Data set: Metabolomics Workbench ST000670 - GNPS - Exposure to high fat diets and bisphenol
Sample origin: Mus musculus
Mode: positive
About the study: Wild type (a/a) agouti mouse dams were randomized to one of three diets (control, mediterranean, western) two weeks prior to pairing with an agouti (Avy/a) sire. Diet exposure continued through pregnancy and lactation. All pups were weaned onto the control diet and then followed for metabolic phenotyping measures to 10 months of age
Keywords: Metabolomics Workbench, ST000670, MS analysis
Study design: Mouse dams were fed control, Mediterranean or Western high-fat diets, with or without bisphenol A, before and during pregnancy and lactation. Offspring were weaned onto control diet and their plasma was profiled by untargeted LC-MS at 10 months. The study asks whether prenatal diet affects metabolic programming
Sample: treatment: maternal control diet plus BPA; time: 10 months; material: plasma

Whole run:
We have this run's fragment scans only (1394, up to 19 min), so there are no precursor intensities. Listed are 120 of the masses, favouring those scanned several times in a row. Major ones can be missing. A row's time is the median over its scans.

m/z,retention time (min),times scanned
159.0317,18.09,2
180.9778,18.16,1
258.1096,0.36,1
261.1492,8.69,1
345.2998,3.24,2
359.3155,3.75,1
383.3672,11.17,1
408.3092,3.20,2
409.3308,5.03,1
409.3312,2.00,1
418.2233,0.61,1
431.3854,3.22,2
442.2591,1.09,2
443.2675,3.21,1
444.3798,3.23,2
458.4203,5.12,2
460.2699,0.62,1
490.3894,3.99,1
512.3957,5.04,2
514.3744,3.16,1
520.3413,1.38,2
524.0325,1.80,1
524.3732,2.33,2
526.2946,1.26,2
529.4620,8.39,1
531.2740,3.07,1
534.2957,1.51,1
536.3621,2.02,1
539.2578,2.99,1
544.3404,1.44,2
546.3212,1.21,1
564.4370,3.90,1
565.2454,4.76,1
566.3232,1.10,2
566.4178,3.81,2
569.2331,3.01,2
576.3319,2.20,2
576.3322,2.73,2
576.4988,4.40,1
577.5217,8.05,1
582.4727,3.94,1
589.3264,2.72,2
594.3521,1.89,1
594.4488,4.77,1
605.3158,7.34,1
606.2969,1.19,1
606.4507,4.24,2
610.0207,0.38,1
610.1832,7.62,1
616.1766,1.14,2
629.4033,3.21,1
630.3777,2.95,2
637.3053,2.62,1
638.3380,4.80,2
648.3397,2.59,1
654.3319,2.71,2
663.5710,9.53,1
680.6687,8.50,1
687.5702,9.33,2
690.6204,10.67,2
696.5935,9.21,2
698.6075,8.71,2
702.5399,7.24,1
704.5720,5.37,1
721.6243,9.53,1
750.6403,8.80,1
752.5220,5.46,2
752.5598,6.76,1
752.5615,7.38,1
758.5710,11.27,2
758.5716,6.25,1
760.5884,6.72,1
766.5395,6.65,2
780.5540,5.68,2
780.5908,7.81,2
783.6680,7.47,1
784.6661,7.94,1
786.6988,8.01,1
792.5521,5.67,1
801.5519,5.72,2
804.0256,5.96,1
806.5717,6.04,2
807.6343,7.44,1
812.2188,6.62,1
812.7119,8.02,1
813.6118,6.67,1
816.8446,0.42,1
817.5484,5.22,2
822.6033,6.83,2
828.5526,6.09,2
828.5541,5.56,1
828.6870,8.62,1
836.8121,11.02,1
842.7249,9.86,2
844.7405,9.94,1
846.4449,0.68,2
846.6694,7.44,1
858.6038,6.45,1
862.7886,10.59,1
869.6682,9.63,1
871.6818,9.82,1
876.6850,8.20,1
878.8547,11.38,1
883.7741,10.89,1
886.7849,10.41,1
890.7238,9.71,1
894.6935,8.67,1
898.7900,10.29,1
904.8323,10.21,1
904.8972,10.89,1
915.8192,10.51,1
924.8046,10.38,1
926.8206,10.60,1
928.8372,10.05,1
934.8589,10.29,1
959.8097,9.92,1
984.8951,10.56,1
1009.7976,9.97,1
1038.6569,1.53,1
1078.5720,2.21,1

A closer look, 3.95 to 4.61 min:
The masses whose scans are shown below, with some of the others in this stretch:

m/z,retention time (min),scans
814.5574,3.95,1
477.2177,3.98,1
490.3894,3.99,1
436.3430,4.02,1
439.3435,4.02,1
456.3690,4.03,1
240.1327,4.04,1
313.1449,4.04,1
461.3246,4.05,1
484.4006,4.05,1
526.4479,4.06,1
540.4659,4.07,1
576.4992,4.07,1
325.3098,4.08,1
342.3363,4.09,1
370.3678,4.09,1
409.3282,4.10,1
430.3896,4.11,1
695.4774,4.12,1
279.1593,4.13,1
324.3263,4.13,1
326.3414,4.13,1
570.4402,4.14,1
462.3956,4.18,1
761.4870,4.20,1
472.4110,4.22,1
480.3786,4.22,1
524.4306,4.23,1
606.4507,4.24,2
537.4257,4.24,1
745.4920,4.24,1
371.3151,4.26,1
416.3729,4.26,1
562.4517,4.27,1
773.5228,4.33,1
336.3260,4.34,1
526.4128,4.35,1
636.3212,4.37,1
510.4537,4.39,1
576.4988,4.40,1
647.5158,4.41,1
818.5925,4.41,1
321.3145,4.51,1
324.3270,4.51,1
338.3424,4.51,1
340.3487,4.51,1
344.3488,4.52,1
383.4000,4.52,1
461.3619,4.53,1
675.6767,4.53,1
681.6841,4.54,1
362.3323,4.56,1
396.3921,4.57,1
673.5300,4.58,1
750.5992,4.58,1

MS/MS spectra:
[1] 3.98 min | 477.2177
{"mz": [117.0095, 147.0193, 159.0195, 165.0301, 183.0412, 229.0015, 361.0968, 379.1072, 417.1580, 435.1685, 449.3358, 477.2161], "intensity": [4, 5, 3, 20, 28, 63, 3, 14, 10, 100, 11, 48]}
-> Best ion formula, uncertain: C22H39O7P2+. Likely class: Benzene and substituted derivatives.
Peaks:
- 165.0301: C5H10O4P+
- 229.0015: C5H11O6P2+
- 379.1072: C15H25O7P2+ loss of C7H14
- 417.1580: C19H31O6P2+ loss of C3H8O
- 435.1685: C19H33O7P2+ loss of C3H6
- 477.2161: C22H39O7P2+ precursor

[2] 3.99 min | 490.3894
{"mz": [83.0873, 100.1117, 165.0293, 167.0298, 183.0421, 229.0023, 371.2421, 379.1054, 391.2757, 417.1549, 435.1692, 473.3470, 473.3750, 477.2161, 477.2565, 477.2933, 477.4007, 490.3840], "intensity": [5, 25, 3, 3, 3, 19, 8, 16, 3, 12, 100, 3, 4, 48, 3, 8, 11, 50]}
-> Best ion formula, uncertain: C30H52NO4+. A better scan would help confirm this. Some main peaks are unassigned, so the spectrum may be mixed.

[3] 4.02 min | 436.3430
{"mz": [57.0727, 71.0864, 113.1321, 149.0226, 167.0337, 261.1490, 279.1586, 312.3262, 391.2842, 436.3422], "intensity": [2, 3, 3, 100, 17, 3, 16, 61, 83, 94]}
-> Ion formula C26H46NO4+; adduct and structure open. Likely class: Benzene and substituted derivatives.
Peaks:
- 149.0226: C8H5O3+
- 167.0337: C8H7O4+
- 279.1586: C16H23O4+
- 312.3262: C20H42NO+
- 391.2842: C24H39O4+ loss of C2H7N
- 436.3422: C26H46NO4+ precursor

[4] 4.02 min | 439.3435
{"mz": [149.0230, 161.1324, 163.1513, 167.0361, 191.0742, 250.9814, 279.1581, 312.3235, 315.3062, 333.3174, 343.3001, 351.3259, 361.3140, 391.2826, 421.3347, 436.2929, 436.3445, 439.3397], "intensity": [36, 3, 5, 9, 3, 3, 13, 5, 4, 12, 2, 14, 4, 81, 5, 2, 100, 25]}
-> Likely formula C26H46O5 ([M+H]+, ion C26H47O5+). A better scan would help confirm this.
Chance of each structure for C26H46O5 [M+H]+:
- 37% CCCCCCCCCCCCCCCCCC=C1CC(CO)(COC(C)=O)OC1=O
- 63% other
Peaks:
- 149.0230: C8H5O3+
- 333.3174: C23H41O+
- 351.3259: C23H43O2+ loss of C3H4O3
- 391.2826: C24H39O4+
- 421.3347: C26H45O4+ loss of H2O
- 439.3397: C26H47O5+ precursor

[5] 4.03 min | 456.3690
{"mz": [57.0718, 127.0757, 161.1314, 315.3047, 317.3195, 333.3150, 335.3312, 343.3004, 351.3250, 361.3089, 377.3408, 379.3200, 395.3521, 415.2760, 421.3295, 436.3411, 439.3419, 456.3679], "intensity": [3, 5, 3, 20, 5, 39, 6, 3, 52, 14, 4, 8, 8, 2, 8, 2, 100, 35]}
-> Comes out with scan 4, and together they fit one molecule, C26H46O5, as [M+H]+ there and [M+NH4]+ here. That would make the ion C26H50NO5+.
Chance of each structure for C26H46O5 [M+NH4]+:
- 46% CCCCCCCCCCCCCCCCCC=C1CC(CO)(COC(C)=O)OC1=O
- 54% other
Peaks:
- 127.0757: C7H11O2+
- 315.3047: C23H39+
- 317.3195: C23H41+
- 333.3150: C23H41O+
- 335.3312: C23H43O+
- 351.3250: C23H43O2+
- 361.3089: C24H41O2+
- 377.3408: C25H45O2+ loss of CH5NO3
- 379.3200: C24H43O3+ loss of C2H7NO2
- 395.3521: C25H47O3+ loss of CH3NO2
- 421.3295: C26H45O4+ loss of H2O + NH3
- 439.3419: C26H47O5+ loss of NH3
- 456.3679: C26H50NO5+ precursor

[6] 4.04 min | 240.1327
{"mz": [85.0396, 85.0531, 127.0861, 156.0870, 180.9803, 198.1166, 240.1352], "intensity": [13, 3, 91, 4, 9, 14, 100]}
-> Best ion formula, uncertain: C11H18N3O3+.
Peaks:
- 85.0396: C3H5N2O+
- 127.0861: C6H11N2O+
- 240.1352: C11H18N3O3+ precursor

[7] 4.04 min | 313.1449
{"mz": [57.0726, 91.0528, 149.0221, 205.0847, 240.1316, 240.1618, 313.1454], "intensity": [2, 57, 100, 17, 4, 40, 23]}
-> Best ion formula, uncertain: C19H21O4+. A better scan would help confirm this.

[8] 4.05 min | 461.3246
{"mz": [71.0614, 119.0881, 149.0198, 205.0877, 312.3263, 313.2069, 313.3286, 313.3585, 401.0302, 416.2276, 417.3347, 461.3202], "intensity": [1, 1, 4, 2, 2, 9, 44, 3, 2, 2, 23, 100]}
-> Appears at about the same time as scan 4, and the two masses fit one molecule, C26H46O5, as [M+H]+ there and [M+Na]+ here. So this ion is probably C26H46NaO5+.

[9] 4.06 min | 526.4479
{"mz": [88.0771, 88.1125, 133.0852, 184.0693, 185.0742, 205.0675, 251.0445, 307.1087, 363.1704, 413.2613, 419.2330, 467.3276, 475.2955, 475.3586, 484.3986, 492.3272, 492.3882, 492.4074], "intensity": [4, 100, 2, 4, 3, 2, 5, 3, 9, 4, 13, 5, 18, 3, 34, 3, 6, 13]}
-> Losses from the precursor: C3H6 to 484.3986. Fragments with one fitting formula: 88.1125 C5H14N+. Ranked ion formulas (unconfirmed): C31H60NO5+, score 0.28.

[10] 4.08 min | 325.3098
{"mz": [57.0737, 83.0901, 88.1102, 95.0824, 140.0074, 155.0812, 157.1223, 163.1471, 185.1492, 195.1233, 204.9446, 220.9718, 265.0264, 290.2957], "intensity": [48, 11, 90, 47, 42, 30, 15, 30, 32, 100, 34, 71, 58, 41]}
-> Ion formula C21H41O2+; adduct and structure open. This ion alone may not settle the call.

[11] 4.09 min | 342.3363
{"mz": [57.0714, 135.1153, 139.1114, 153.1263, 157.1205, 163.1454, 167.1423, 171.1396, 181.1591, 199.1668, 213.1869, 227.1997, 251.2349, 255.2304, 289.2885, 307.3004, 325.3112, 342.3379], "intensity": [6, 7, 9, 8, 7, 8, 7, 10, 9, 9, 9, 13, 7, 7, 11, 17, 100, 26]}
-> Ion formula C21H44NO2+; adduct and structure open.
Chance of each structure for C21H40O2 [M+NH4]+:
- 10% 10-[(1R,2S)-2-octylcyclopropyl]decanoic acid, CCCCCCCCC1CC1CCCCCCCCCC(=O)O
- 90% other
Peaks:
- 139.1114: C9H15O+
- 153.1263: C10H17O+
- 167.1423: C11H19O+
- 181.1591: C12H21O+
- 227.1997: C14H27O2+
- 255.2304: C16H31O2+ loss of C5H13N
- 289.2885: C21H37+ loss of 2 H2O + NH3
- 307.3004: C21H39O+ loss of H2O + NH3
- 325.3112: C21H41O2+ loss of NH3
- 342.3379: C21H44NO2+ precursor

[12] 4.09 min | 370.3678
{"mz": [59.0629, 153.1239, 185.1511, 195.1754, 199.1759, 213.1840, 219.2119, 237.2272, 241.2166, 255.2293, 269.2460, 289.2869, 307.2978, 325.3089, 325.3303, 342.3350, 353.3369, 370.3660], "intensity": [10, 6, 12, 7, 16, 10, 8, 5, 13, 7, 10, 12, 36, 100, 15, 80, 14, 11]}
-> Best ion formula, uncertain: C23H48NO2+.
Peaks:
- 195.1754: C13H23O+
- 213.1840: C13H25O2+
- 241.2166: C15H29O2+
- 269.2460: C17H33O2+
- 307.2978: C21H39O+
- 325.3089: C21H41O2+ loss of C2H7N
- 342.3350: C21H44NO2+ loss of C2H4
- 370.3660: C23H48NO2+ precursor

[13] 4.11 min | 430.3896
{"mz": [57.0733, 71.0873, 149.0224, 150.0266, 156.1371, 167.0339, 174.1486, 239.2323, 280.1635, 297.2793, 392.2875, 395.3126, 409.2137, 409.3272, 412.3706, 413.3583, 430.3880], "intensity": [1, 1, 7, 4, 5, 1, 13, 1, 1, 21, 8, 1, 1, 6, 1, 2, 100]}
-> Likely formula C25H51NO4 ([M+H]+, ion C25H52NO4+). Likely class: Fatty Acyls. A better scan would help confirm this.
Peaks:
- 174.1486: C9H20NO2+
- 297.2793: C19H37O2+
- 430.3880: C25H52NO4+ precursor

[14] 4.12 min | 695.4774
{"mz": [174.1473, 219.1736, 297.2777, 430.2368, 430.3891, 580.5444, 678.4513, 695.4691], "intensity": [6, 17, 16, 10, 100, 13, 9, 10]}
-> Best ion formula, uncertain: C40H63N4O6+.
Peaks:
- 219.1736: C15H23O+
- 430.2368: C23H32N3O5+
- 430.3891: C25H52NO4+
- 678.4513: C40H60N3O6+ loss of NH3
- 695.4691: C40H63N4O6+ precursor

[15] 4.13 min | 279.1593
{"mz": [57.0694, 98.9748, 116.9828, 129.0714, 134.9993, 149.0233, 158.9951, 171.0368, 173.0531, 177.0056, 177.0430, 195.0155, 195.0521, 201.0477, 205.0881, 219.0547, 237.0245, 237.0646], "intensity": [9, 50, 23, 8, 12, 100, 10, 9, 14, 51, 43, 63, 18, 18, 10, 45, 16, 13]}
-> Likely formula C16H22O4 ([M+H]+, ion C16H23O4+). Some main peaks are unassigned, so the spectrum may be mixed.

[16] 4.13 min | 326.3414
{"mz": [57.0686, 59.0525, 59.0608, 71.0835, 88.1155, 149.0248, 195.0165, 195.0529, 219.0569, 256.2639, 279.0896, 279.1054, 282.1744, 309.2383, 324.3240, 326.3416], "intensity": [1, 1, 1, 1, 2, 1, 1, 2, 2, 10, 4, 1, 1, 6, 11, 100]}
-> Best ion formula, uncertain: C21H44NO+.

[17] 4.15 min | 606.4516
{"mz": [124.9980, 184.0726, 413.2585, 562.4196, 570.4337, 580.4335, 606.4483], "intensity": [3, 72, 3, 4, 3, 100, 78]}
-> Likely formula C32H64NO7P ([M+H]+, ion C32H65NO7P+). Likely class: Glycerophospholipids.
Peaks:
- 184.0726: C5H15NO4P+
- 562.4196: C30H61NO6P+ loss of C2H4O
- 580.4335: C30H63NO7P+ loss of C2H2
- 606.4483: C32H65NO7P+ precursor

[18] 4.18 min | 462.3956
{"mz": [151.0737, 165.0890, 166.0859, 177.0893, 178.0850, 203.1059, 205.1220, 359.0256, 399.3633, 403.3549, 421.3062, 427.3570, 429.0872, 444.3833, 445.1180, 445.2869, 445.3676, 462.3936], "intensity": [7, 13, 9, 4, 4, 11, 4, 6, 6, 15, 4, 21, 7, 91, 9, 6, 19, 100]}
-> Best ion formula, uncertain: C29H52NO3+.
Peaks:
- 166.0859: C9H12NO2+
- 178.0850: C10H12NO2+
- 203.1059: C13H15O2+
- 205.1220: C13H17O2+
- 399.3633: C28H47O+ loss of CH5NO2
- 403.3549: C27H47O2+ loss of C2H5NO
- 427.3570: C29H47O2+ loss of H2O + NH3
- 444.3833: C29H50NO2+ loss of H2O
- 445.3676: C29H49O3+ loss of NH3
- 462.3936: C29H52NO3+ precursor

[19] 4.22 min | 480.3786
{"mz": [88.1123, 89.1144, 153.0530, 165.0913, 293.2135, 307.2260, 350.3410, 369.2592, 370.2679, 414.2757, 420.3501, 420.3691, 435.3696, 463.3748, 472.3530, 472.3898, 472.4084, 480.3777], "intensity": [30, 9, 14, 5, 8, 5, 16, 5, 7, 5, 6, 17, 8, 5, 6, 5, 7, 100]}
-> Fragments with one fitting formula: 88.1123 C5H14N+. Ranked ion formulas (unconfirmed): C27H50N3O4+, score 0.16.

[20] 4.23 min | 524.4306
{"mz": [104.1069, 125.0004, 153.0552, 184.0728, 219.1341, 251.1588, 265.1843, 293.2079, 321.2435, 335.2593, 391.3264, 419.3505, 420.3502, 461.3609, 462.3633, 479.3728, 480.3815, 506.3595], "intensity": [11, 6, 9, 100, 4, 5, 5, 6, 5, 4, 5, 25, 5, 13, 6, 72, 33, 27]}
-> Losses from the precursor: C2H7N to 479.3728. Fragments with one fitting formula: 104.1069 C5H14NO+.

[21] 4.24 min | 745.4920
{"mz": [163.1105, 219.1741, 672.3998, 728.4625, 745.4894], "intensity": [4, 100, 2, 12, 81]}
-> Tentatively CC(C)(C)c1cc(Cn2c(=O)n(Cc3cc(C(C)(C)C)c(O)c(C(C)(C)C)c3)c(=O)n(Cc3cc(C(C)(C)C)c(O)c(C(C)(C)C)c3)c2=O)ccc1O (C44H61N3O6, [M+NH4]+). Likely class: Benzene and substituted derivatives.
Chance of each structure for C44H61N3O6 [M+NH4]+:
- 67% CC(C)(C)c1cc(Cn2c(=O)n(Cc3cc(C(C)(C)C)c(O)c(C(C)(C)C)c3)c(=O)n(Cc3cc(C(C)(C)C)c(O)c(C(C)(C)C)c3)c2=O)ccc1O
- 33% other
Peaks:
- 219.1741: C15H23O+
- 728.4625: C44H62N3O6+ loss of NH3
- 745.4894: C44H65N4O6+ precursor

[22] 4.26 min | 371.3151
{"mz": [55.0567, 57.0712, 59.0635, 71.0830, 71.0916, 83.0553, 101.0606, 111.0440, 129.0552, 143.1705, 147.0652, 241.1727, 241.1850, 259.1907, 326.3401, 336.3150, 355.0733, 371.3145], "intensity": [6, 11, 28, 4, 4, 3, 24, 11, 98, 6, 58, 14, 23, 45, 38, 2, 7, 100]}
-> Likely formula C22H42O4 ([M+H]+, ion C22H43O4+). Likely class: Fatty Acyls.
Peaks:
- 101.0606: C5H9O2+
- 111.0440: C6H7O2+
- 129.0552: C6H9O3+
- 147.0652: C6H11O4+
- 259.1907: C14H27O4+
- 371.3145: C22H43O4+ precursor

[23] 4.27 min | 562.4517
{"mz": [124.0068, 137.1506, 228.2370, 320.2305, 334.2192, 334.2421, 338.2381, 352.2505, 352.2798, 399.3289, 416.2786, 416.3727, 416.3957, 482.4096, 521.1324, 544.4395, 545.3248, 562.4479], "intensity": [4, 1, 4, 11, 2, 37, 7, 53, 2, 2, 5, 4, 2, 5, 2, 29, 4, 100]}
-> Likely formula C31H63NO5S ([M+H]+, ion C31H64NO5S+).
Chance of each structure for C31H63NO5S [M+H]+:
- 25% 3-hydroxy-2-(tetradecanoylamino)heptadecane-1-sulfonic acid, CCCCCCCCCCCCCCC(O)C(CS(=O)(=O)O)NC(=O)CCCCCCCCCCCCC
- 16% 3-hydroxy-2-(pentadecanoylamino)hexadecane-1-sulfonic acid, CCCCCCCCCCCCCCC(=O)NC(CS(=O)(=O)O)C(O)CCCCCCCCCCCCC
- 59% other
Peaks:
- 124.0068: C2H6NO3S+
- 334.2421: C17H36NO3S+
- 338.2381: C16H36NO4S+
- 352.2505: C17H38NO4S+
- 399.3289: C24H47O2S+
- 416.3727: C24H50NO4+
- 544.4395: C31H62NO4S+ loss of H2O
- 562.4479: C31H64NO5S+ precursor

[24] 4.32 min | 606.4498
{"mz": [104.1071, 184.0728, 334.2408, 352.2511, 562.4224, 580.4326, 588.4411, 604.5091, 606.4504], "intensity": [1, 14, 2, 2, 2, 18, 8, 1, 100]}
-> Lipid: LPC 24:1 (C32H64NO7P, [M+H]+).
Peaks:
- 104.1071: C5H14NO+
- 184.0728: C5H15NO4P+
- 562.4224: C30H61NO6P+ loss of C2H4O
- 580.4326: C30H63NO7P+ loss of C2H2
- 588.4411: C32H63NO6P+ loss of H2O
- 606.4504: C32H65NO7P+ precursor

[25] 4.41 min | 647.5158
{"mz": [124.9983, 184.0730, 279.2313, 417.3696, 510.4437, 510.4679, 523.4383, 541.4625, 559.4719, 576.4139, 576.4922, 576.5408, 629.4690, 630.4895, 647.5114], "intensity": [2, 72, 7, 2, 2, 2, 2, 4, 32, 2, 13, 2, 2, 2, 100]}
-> Level 3: SM 30:1;O2 | C35H71N2O6P | [M+H]+.
Peaks:
- 184.0730: C5H15NO4P+
- 279.2313: C18H31O2+
- 647.5114: C35H72N2O6P+ precursor

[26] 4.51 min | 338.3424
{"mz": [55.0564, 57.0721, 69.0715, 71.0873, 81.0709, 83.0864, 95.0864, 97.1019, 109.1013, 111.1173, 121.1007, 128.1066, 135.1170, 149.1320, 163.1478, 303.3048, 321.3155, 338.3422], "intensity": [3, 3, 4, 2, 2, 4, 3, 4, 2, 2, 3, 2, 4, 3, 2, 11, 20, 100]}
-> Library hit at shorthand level: FA 22:1 amide | C22H43NO | [M+H]+.
Peaks:
- 81.0709: C6H9+
- 83.0864: C6H11+
- 95.0864: C7H11+
- 97.1019: C7H13+
- 109.1013: C8H13+
- 111.1173: C8H15+
- 121.1007: C9H13+
- 128.1066: C7H14NO+
- 135.1170: C10H15+
- 149.1320: C11H17+
- 163.1478: C12H19+
- 303.3048: C22H39+ loss of H2O + NH3
- 321.3155: C22H41O+ loss of NH3
- 338.3422: C22H44NO+ precursor

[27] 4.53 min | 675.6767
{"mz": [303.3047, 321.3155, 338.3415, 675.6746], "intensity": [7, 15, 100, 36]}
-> Comes out with scan 26, and together they fit one molecule, C22H43NO, as [M+H]+ there and [2M+H]+ here. The ion is then C44H87N2O2+.
Peaks:
- 303.3047: C22H39+
- 321.3155: C22H41O+
- 338.3415: C22H44NO+
- 675.6746: C44H87N2O2+ precursor

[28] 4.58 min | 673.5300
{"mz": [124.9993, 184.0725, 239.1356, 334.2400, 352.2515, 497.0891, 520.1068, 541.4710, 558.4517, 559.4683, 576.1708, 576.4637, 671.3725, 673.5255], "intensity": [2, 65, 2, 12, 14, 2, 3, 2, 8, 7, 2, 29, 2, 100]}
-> [M+H]+ of SM 32:2;O2, C37H73N2O6P (rule-based lipid annotation).
Peaks:
- 184.0725: C5H15NO4P+
- 673.5255: C37H74N2O6P+ precursor

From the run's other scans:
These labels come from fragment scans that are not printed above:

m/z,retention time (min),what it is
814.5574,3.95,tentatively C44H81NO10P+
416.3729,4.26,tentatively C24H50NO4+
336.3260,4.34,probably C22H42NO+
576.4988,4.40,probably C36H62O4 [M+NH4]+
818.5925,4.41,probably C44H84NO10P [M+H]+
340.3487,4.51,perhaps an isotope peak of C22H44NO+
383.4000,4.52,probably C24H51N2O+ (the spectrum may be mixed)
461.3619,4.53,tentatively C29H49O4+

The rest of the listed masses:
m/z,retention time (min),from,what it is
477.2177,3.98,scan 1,tentatively C22H39O7P2+
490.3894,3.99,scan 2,tentatively C30H52NO4+ (the spectrum may be mixed)
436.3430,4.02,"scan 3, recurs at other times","C26H46NO4+ (perhaps background, or a peak's tail)"
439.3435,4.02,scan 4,probably C26H46O5 [M+H]+
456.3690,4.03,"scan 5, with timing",probably [M+NH4]+ of the molecule that gives 439.3435 (C26H46O5)
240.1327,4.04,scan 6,tentatively C11H18N3O3+
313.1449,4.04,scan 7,tentatively C19H21O4+
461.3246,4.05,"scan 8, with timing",probably [M+Na]+ of the molecule that gives 439.3435 (C26H46O5)
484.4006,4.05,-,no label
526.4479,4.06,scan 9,no label
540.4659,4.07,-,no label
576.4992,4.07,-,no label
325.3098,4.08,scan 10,probably C21H41O2+
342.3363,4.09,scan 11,C21H44NO2+
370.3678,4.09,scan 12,tentatively C23H48NO2+
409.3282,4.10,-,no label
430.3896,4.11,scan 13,probably C25H51NO4 [M+H]+
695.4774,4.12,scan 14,tentatively C40H63N4O6+
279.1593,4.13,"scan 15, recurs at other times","probably C16H22O4 [M+H]+ (the spectrum may be mixed) (perhaps background, or a peak's tail)"
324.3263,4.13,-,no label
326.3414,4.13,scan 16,tentatively C21H44NO+
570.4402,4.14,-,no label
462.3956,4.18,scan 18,tentatively C29H52NO3+
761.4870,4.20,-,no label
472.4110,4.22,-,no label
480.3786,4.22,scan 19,no label
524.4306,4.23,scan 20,no label
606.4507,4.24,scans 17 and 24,"LPC 24:1, C32H64NO7P [M+H]+"
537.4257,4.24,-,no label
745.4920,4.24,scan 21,"tentatively CC(C)(C)c1cc(Cn2c(=O)n(Cc3cc(C(C)(C)C)c(O)c(C(C)(C)C)c3)c(=O)n(Cc3cc(C(C)(C)C)c(O)c(C(C)(C)C)c3)c2=O)ccc1O, C44H61N3O6 [M+NH4]+, usually a lab contaminant"
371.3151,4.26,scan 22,probably C22H42O4 [M+H]+
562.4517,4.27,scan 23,probably C31H63NO5S [M+H]+
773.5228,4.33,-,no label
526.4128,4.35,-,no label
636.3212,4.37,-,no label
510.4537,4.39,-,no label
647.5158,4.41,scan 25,"SM 30:1;O2, C35H71N2O6P [M+H]+"
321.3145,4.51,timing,"probably [M+H-NH3]+ of the molecule that gives 338.3424 (putatively FA 22:1 amide), usually a lab contaminant"
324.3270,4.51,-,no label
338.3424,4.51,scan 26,"putatively FA 22:1 amide, C22H43NO [M+H]+, usually a lab contaminant"
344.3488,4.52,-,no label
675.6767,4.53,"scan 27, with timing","probably [2M+H]+ of the molecule that gives 338.3424 (putatively FA 22:1 amide), usually a lab contaminant"
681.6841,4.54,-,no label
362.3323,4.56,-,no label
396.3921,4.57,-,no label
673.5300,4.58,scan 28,"SM 32:2;O2, C37H73N2O6P [M+H]+"
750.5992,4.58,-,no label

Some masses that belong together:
- At 4.02 min, 3 masses probably come from one molecule, C26H46O5: 439.3435 [M+H]+, 461.3246 [M+Na]+ and 456.3690 [M+NH4]+.
- At 4.51 min, 3 masses probably come from one molecule, putatively FA 22:1 amide (C22H43NO), usually a lab contaminant: 338.3424 [M+H]+, 675.6767 [2M+H]+ and 321.3145 [M+H-NH3]+.